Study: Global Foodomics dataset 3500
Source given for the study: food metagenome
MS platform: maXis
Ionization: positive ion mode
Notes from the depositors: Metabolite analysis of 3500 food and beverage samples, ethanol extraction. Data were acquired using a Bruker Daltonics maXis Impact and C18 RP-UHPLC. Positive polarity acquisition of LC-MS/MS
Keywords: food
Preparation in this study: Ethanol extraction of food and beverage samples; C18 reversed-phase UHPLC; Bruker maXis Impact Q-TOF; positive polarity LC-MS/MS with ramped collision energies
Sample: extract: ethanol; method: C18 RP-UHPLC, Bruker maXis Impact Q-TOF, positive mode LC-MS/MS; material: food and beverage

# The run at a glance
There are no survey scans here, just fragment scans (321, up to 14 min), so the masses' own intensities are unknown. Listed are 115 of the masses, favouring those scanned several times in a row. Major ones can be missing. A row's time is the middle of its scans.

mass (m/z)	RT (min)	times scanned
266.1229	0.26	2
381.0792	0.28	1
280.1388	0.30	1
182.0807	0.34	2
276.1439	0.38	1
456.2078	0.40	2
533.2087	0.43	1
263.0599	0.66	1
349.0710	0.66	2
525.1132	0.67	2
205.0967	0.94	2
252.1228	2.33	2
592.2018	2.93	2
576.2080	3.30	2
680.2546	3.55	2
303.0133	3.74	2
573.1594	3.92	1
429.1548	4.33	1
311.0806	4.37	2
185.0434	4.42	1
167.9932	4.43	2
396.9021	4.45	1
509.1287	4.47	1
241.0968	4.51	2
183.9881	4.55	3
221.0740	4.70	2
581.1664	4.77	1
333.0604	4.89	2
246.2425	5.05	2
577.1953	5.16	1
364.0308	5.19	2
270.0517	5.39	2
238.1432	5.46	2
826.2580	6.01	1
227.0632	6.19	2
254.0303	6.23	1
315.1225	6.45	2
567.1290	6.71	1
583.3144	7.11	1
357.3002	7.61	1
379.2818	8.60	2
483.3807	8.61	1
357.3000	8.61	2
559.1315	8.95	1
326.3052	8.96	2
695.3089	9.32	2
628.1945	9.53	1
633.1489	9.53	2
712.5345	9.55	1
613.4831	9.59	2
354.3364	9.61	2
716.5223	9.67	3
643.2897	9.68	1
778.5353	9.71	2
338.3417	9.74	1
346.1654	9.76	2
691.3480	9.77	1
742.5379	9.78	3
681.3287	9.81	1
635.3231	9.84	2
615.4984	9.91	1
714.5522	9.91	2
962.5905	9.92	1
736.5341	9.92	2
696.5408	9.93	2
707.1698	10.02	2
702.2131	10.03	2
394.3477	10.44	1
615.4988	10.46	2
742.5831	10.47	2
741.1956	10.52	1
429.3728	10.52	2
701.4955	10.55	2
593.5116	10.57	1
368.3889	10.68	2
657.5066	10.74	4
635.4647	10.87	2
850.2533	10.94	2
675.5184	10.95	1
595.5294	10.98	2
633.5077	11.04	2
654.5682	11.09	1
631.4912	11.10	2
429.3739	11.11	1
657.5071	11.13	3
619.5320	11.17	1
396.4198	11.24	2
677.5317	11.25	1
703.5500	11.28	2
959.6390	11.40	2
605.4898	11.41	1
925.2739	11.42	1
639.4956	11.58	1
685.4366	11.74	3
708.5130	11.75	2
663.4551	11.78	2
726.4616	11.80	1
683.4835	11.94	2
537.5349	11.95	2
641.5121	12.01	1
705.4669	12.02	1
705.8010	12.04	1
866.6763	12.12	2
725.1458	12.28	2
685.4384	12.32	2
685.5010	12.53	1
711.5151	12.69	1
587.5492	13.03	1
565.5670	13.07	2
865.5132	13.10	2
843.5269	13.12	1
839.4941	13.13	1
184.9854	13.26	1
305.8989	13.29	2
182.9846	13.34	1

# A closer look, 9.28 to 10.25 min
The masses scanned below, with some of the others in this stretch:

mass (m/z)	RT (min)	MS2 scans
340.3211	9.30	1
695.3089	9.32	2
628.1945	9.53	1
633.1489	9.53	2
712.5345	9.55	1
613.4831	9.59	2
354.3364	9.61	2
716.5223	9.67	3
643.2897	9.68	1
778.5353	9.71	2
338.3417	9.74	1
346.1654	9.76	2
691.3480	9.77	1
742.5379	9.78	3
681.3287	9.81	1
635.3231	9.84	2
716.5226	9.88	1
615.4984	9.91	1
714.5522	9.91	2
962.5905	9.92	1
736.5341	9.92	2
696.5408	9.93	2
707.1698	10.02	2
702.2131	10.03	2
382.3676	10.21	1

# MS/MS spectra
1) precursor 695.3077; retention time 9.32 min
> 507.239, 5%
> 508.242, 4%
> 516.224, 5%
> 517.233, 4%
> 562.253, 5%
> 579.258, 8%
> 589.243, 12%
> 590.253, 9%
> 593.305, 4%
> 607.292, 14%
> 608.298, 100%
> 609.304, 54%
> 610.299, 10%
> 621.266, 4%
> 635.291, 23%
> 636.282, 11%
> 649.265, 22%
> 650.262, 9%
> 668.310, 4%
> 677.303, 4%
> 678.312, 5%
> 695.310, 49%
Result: Precursor loses C2H6O to 649.265, C3H2O3 to 609.304.

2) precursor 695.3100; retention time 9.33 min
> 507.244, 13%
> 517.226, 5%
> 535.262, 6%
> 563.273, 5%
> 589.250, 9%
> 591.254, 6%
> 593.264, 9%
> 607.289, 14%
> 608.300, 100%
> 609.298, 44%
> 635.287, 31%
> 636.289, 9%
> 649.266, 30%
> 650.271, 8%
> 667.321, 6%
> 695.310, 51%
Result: Precursor loses C2H6O to 649.266, C2H4O2 to 635.287.

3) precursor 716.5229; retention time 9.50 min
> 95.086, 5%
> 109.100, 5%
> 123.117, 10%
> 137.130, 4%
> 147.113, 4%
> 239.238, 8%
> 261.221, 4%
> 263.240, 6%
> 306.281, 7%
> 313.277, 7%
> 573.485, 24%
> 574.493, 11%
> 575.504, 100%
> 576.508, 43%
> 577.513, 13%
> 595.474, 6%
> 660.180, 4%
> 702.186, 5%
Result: Level 3: PE 34:2 | C39H74NO8P | [M+H]+. Sum composition; the individual chains are not resolved.
Fragment ions:
m/z 575.504 C37H67O4+
m/z 574.493 C33H69NO4P+
m/z 573.485 C37H65O4+
m/z 239.238 C16H31O+
m/z 123.117 C9H15+
m/z 109.100 C8H13+
m/z 95.086 C7H11+

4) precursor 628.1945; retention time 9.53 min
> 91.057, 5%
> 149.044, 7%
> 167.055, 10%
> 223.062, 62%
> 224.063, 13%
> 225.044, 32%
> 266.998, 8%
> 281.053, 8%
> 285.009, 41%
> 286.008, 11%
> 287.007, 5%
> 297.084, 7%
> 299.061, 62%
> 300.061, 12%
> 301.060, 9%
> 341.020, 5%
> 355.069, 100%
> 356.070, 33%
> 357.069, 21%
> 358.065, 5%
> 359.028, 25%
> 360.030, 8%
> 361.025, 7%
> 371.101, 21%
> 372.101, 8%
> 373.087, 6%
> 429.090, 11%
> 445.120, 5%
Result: Reads as siloxane background ion. Confidence 0.95.

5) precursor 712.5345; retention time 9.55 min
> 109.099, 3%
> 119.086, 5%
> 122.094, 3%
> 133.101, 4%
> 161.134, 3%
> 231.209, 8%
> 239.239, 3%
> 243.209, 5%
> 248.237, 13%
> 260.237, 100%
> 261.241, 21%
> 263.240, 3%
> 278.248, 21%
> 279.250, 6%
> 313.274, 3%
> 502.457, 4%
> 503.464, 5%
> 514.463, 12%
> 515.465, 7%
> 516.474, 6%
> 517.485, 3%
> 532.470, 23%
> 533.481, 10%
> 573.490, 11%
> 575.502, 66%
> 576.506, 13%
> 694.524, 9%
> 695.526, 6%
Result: Tentatively the lipid HexCer 34:3;O3 (C40H73NO9, [M+H]+). Confidence 0.68.
Fragment ions:
m/z 694.524 C40H72NO8+ loss of H2O
m/z 575.502 C37H67O4+
m/z 533.481 C34H63NO3+•
m/z 532.470 C34H62NO3+
m/z 515.465 C31H63O5+
m/z 514.463 C34H60NO2+
m/z 503.464 C30H63O5+
m/z 278.248 C18H32NO+
m/z 260.237 C18H30N+
m/z 248.237 C17H30N+
m/z 243.209 C18H27+
m/z 231.209 C17H27+
m/z 119.086 C9H11+

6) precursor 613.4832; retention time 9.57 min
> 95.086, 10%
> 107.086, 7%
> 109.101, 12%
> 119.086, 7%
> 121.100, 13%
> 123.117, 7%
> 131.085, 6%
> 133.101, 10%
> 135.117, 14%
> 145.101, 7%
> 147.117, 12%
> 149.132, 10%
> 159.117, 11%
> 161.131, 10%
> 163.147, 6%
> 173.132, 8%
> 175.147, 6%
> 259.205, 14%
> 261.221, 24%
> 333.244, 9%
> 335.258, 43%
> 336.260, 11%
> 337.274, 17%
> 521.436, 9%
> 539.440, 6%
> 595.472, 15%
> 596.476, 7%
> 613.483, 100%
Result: Likely formula C39H64O5 ([M+H]+, ion C39H65O5+). Confidence 0.95. Likely class: Glycerolipids.
Fragment ions:
m/z 613.483 C39H65O5+ (precursor)
m/z 595.472 C39H63O4+ loss of H2O
m/z 521.436 C36H57O2+ loss of C3H8O3
m/z 337.274 C21H37O3+
m/z 335.258 C21H35O3+
m/z 261.221 C18H29O+
m/z 259.205 C18H27O+
m/z 175.147 C13H19+
m/z 173.132 C13H17+
m/z 163.147 C12H19+
m/z 161.131 C12H17+
m/z 159.117 C12H15+
m/z 149.132 C11H17+
m/z 147.117 C11H15+
m/z 145.101 C11H13+
m/z 135.117 C10H15+
m/z 133.101 C10H13+
m/z 131.085 C10H11+
m/z 123.117 C9H15+
m/z 121.100 C9H13+
m/z 109.101 C8H13+
m/z 107.086 C8H11+
m/z 95.086 C7H11+

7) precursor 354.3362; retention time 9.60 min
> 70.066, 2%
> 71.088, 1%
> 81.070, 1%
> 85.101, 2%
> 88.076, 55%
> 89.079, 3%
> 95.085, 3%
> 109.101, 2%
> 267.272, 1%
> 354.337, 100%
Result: Likely formula C22H43NO2 ([M+H]+, ion C22H44NO2+). Confidence 0.90.
Fragment ions:
m/z 354.337 C22H44NO2+ (precursor)
m/z 95.085 C7H11+
m/z 88.076 C4H10NO+
m/z 85.101 C6H13+
Structure candidates for C22H43NO2 [M+H]+, most likely first:
27% 1-morpholin-4-yloctadecan-1-one, CCCCCCCCCCCCCCCCCC(=O)N1CCOCC1
73% something else

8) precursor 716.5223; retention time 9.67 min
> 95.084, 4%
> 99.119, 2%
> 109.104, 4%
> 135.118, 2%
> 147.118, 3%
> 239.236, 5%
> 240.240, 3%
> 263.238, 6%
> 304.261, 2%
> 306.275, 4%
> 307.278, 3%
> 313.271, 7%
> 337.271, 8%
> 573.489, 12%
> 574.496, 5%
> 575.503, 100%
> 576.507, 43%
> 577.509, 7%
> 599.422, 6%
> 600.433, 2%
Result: Level 3: PE 34:2 | C39H74NO8P | [M+H]+.
Fragment ions:
m/z 599.422 C37H60O4P+
m/z 575.503 C37H67O4+
m/z 574.496 C33H69NO4P+
m/z 573.489 C37H65O4+
m/z 337.271 C21H37O3+
m/z 239.236 C16H31O+

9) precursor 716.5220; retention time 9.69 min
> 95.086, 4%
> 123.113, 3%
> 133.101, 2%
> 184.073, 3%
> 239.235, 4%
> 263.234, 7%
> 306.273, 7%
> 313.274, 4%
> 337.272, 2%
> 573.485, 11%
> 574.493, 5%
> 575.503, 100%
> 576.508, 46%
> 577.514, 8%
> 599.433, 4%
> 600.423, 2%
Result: Level 3: PE 34:2 | C39H74NO8P | [M+H]+.
Fragment ions:
m/z 575.503 C37H67O4+
m/z 574.493 C33H69NO4P+
m/z 573.485 C37H65O4+

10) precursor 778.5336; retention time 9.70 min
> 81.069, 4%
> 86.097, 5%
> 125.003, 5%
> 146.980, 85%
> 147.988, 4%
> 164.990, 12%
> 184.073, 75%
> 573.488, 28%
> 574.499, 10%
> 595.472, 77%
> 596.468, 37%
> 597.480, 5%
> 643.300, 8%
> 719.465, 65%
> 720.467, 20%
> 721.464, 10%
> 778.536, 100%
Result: Best ion formula, uncertain: C44H77NO8P+. This scan alone may not settle the call. Confidence 0.74.
Fragment ions:
m/z 778.536 C44H77NO8P+ (precursor)
m/z 721.464 C40H68NO8P+•
m/z 719.465 C41H68O8P+ loss of C3H9N
m/z 596.468 C38H62NO4+
m/z 595.472 C39H63O4+
m/z 573.488 C37H65O4+
m/z 184.073 C5H15NO4P+
m/z 81.069 C6H9+

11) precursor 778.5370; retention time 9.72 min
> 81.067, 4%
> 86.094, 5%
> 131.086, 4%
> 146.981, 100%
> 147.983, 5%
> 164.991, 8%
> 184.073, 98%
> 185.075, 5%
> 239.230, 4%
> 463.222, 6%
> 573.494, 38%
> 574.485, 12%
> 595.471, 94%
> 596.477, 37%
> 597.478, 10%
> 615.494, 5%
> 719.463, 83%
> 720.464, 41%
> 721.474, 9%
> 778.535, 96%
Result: Best ion formula, uncertain: C44H77NO8P+. Confidence 0.86. Likely class: Glycerophospholipids. This scan alone may not settle the call.
Fragment ions:
m/z 778.535 C44H77NO8P+ (precursor)
m/z 719.463 C41H68O8P+ loss of C3H9N
m/z 615.494 C39H67O5+
m/z 596.477 C35H67NO4P+
m/z 574.485 C36H64NO4+
m/z 463.222 C25H36O6P+
m/z 184.073 C5H15NO4P+
m/z 131.086 C10H11+

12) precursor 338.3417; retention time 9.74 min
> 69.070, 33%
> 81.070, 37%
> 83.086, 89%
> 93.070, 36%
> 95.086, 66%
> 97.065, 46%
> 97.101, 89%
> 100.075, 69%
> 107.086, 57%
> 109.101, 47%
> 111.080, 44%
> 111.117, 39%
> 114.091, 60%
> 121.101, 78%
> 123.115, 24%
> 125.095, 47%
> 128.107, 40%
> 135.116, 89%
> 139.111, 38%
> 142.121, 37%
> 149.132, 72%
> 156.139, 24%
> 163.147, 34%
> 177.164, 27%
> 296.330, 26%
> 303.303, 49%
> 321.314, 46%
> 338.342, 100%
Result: Likely formula C22H43NO ([M+H]+, ion C22H44NO+). Confidence 0.96.
Fragment ions:
m/z 338.342 C22H44NO+ (precursor)
m/z 321.314 C22H41O+ loss of NH3
m/z 303.303 C22H39+ loss of H2O + NH3
m/z 296.330 C20H42N+ loss of C2H2O
m/z 177.164 C13H21+
m/z 163.147 C12H19+
m/z 149.132 C11H17+
m/z 142.121 C8H16NO+
m/z 139.111 C9H15O+
m/z 135.116 C10H15+
m/z 128.107 C7H14NO+
m/z 125.095 C8H13O+
m/z 121.101 C9H13+
m/z 114.091 C6H12NO+
m/z 111.117 C8H15+
m/z 111.080 C7H11O+
m/z 109.101 C8H13+
m/z 107.086 C8H11+
m/z 100.075 C5H10NO+
m/z 97.101 C7H13+
m/z 97.065 C6H9O+
m/z 93.070 C7H9+
m/z 83.086 C6H11+
m/z 81.070 C6H9+
m/z 69.070 C5H9+

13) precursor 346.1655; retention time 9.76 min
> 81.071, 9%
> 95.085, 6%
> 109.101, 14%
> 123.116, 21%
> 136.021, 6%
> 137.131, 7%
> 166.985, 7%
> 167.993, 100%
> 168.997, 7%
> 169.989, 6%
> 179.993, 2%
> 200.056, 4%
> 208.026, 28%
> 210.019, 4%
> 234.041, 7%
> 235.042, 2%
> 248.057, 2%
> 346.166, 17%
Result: Best ion formula, uncertain: C19H24NO5+. The call may need more than this one scan. Confidence 0.65.
Fragment ions:
m/z 346.166 C19H24NO5+ (precursor)
m/z 123.116 C9H15+
m/z 109.101 C8H13+
m/z 95.085 C7H11+

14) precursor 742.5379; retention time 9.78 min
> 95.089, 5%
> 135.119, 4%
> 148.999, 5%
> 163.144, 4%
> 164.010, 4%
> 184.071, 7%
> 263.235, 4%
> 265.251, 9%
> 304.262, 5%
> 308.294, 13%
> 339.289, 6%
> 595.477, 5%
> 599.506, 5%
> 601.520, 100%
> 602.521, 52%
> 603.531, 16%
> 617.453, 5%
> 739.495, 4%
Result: Composition C41H77NO8P+; not identified further. Confidence 1.00. Likely class: Glycerophospholipids.
Fragment ions:
m/z 617.453 C34H66O7P+
m/z 603.531 C39H71O4+
m/z 601.520 C39H69O4+
m/z 339.289 C21H39O3+
m/z 308.294 C20H38NO+
m/z 304.262 C20H34NO+
m/z 265.251 C18H33O+
m/z 164.010 C4H7NO4P+
m/z 148.999 C4H6O4P+

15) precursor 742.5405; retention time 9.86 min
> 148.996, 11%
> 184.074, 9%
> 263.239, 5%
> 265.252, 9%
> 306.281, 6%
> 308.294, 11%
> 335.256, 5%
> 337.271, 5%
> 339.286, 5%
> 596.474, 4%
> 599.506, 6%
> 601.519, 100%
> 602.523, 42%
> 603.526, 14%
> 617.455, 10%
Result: Composition C41H77NO8P+; not identified further. Confidence 1.00. Likely class: Glycerophospholipids.
Fragment ions:
m/z 617.455 C34H66O7P+
m/z 601.519 C39H69O4+
m/z 337.271 C21H37O3+
m/z 335.256 C21H35O3+
m/z 308.294 C20H38NO+
m/z 265.252 C18H33O+
m/z 184.074 C5H15NO4P+

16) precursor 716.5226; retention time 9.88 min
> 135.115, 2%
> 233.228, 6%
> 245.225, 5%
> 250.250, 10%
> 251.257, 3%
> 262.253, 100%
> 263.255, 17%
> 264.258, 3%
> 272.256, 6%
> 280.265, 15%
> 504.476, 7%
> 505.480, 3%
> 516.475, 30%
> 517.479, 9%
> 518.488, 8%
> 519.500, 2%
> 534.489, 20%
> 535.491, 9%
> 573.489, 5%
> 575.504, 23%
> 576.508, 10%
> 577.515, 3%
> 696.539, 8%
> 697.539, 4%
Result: Likely formula C39H74NO8P ([M+H]+, ion C39H75NO8P+). Confidence 0.92. Likely class: Glycerophospholipids.
Fragment ions:
m/z 575.504 C37H67O4+
m/z 573.489 C37H65O4+
m/z 534.489 C34H64NO3+
m/z 516.475 C34H62NO2+
m/z 504.476 C33H62NO2+
m/z 280.265 C18H34NO+
m/z 262.253 C18H32N+
m/z 245.225 C18H29+

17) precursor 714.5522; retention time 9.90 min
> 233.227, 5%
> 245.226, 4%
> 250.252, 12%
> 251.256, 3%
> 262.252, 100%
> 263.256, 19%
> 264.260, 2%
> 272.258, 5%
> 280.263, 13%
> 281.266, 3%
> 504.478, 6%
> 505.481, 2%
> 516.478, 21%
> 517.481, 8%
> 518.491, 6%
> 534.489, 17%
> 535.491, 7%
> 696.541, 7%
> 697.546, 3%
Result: Tentatively the lipid HexCer 34:2;O3 (C40H75NO9, [M+H]+). Confidence 0.53.
Fragment ions:
m/z 696.541 C40H74NO8+ loss of H2O
m/z 534.489 C34H64NO3+
m/z 518.491 C34H64NO2+
m/z 516.478 C34H62NO2+
m/z 504.478 C33H62NO2+
m/z 280.263 C18H34NO+
m/z 272.258 C16H34NO2+
m/z 262.252 C18H32N+
m/z 250.252 C17H32N+
m/z 233.227 C17H29+

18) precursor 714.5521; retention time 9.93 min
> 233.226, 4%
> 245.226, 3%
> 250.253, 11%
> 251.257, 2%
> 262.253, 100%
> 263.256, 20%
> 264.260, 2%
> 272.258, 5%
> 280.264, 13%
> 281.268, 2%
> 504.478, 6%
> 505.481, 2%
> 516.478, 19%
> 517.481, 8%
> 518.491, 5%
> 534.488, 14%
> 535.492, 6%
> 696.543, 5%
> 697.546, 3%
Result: Tentatively the lipid HexCer 34:2;O3 (C40H75NO9, [M+H]+). Confidence 0.53.
Fragment ions:
m/z 696.543 C40H74NO8+ loss of H2O
m/z 534.488 C34H64NO3+
m/z 518.491 C34H64NO2+
m/z 516.478 C34H62NO2+
m/z 504.478 C33H62NO2+
m/z 280.264 C18H34NO+
m/z 272.258 C16H34NO2+
m/z 262.253 C18H32N+
m/z 250.253 C17H32N+

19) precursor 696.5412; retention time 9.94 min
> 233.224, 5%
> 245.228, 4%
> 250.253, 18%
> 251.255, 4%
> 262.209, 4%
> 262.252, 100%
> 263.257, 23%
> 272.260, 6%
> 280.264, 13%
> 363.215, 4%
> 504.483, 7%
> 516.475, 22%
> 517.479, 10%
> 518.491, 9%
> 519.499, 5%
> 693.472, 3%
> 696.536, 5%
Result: Elutes with scan 17, and the two masses fit one molecule, C40H75NO9, as [M+H]+ there and [M+H-H2O]+ here. That would make the ion C40H74NO8+.
Fragment ions:
m/z 696.536 C40H74NO8+ (precursor)
m/z 518.491 C34H64NO2+
m/z 516.475 C34H62NO2+
m/z 363.215 C21H31O5+
m/z 280.264 C18H34NO+
m/z 262.252 C18H32N+
m/z 250.253 C17H32N+

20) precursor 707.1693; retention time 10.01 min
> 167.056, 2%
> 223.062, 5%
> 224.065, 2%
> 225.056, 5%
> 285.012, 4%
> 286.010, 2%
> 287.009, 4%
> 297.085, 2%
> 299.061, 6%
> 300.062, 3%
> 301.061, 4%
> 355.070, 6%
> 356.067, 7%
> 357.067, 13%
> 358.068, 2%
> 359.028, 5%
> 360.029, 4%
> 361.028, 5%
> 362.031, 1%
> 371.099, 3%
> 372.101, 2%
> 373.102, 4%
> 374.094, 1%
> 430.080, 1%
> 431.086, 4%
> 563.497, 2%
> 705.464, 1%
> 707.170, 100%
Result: Reads as siloxane background ion. This scan alone may not settle the call. Confidence 0.93.

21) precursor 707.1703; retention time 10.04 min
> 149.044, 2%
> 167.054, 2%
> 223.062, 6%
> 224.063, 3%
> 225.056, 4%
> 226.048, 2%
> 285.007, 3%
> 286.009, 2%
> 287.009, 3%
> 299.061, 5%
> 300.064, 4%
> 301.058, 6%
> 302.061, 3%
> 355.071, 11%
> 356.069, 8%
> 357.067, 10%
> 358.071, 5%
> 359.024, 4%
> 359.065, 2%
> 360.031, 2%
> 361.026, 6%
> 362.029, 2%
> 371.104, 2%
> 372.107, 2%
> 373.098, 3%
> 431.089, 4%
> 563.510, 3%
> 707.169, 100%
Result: Reads as siloxane background ion. This scan alone may not settle the call. Confidence 0.93.

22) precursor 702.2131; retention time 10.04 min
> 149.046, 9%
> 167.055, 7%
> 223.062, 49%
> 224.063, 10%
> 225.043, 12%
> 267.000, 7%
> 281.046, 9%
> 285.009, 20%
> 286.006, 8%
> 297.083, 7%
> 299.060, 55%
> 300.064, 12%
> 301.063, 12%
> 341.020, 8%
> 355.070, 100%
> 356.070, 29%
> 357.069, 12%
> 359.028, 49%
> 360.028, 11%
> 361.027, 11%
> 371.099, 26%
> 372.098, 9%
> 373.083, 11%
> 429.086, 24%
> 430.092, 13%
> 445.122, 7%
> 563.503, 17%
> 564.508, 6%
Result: Reads as siloxane background ion. Confidence 0.95.

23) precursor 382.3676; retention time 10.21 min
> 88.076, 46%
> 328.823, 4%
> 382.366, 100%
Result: Best ion formula, uncertain: C24H48NO2+. This scan alone may not settle the call. Confidence 0.82.
Fragment ions:
m/z 382.366 C24H48NO2+ (precursor)
m/z 88.076 C4H10NO+

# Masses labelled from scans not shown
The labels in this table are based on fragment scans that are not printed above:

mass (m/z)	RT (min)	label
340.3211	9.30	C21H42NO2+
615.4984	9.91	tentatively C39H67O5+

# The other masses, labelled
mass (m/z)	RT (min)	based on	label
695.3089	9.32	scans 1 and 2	unlabelled
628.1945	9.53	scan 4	probably a siloxane background ion
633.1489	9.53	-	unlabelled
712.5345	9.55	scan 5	tentatively HexCer 34:3;O3, C40H73NO9 [M+H]+
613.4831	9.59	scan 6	probably C39H64O5 [M+H]+
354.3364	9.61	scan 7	probably C22H43NO2 [M+H]+
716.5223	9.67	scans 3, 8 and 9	PE 34:2, C39H74NO8P [M+H]+
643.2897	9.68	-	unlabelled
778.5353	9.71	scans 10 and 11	tentatively C44H77NO8P+
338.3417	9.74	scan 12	probably C22H43NO [M+H]+
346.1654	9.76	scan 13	tentatively C19H24NO5+
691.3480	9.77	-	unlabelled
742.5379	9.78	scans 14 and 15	C41H77NO8P+
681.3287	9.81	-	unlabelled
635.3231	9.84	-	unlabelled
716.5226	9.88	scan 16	probably C39H74NO8P [M+H]+
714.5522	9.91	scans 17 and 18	tentatively HexCer 34:2;O3, C40H75NO9 [M+H]+
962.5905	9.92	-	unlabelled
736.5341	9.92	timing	probably [M+Na]+ of the molecule that gives 714.5522 (tentatively HexCer 34:2;O3)
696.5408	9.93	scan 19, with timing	probably [M+H-H2O]+ of the molecule that gives 714.5522 (tentatively HexCer 34:2;O3)
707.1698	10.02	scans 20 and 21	probably a siloxane background ion
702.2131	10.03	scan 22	probably a siloxane background ion
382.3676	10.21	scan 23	tentatively C24H48NO2+

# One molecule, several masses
- At 9.91 min, 3 masses probably come from one molecule, tentatively HexCer 34:2;O3 (C40H75NO9): 714.5522 [M+H]+, 736.5341 [M+Na]+ and 696.5408 [M+H-H2O]+.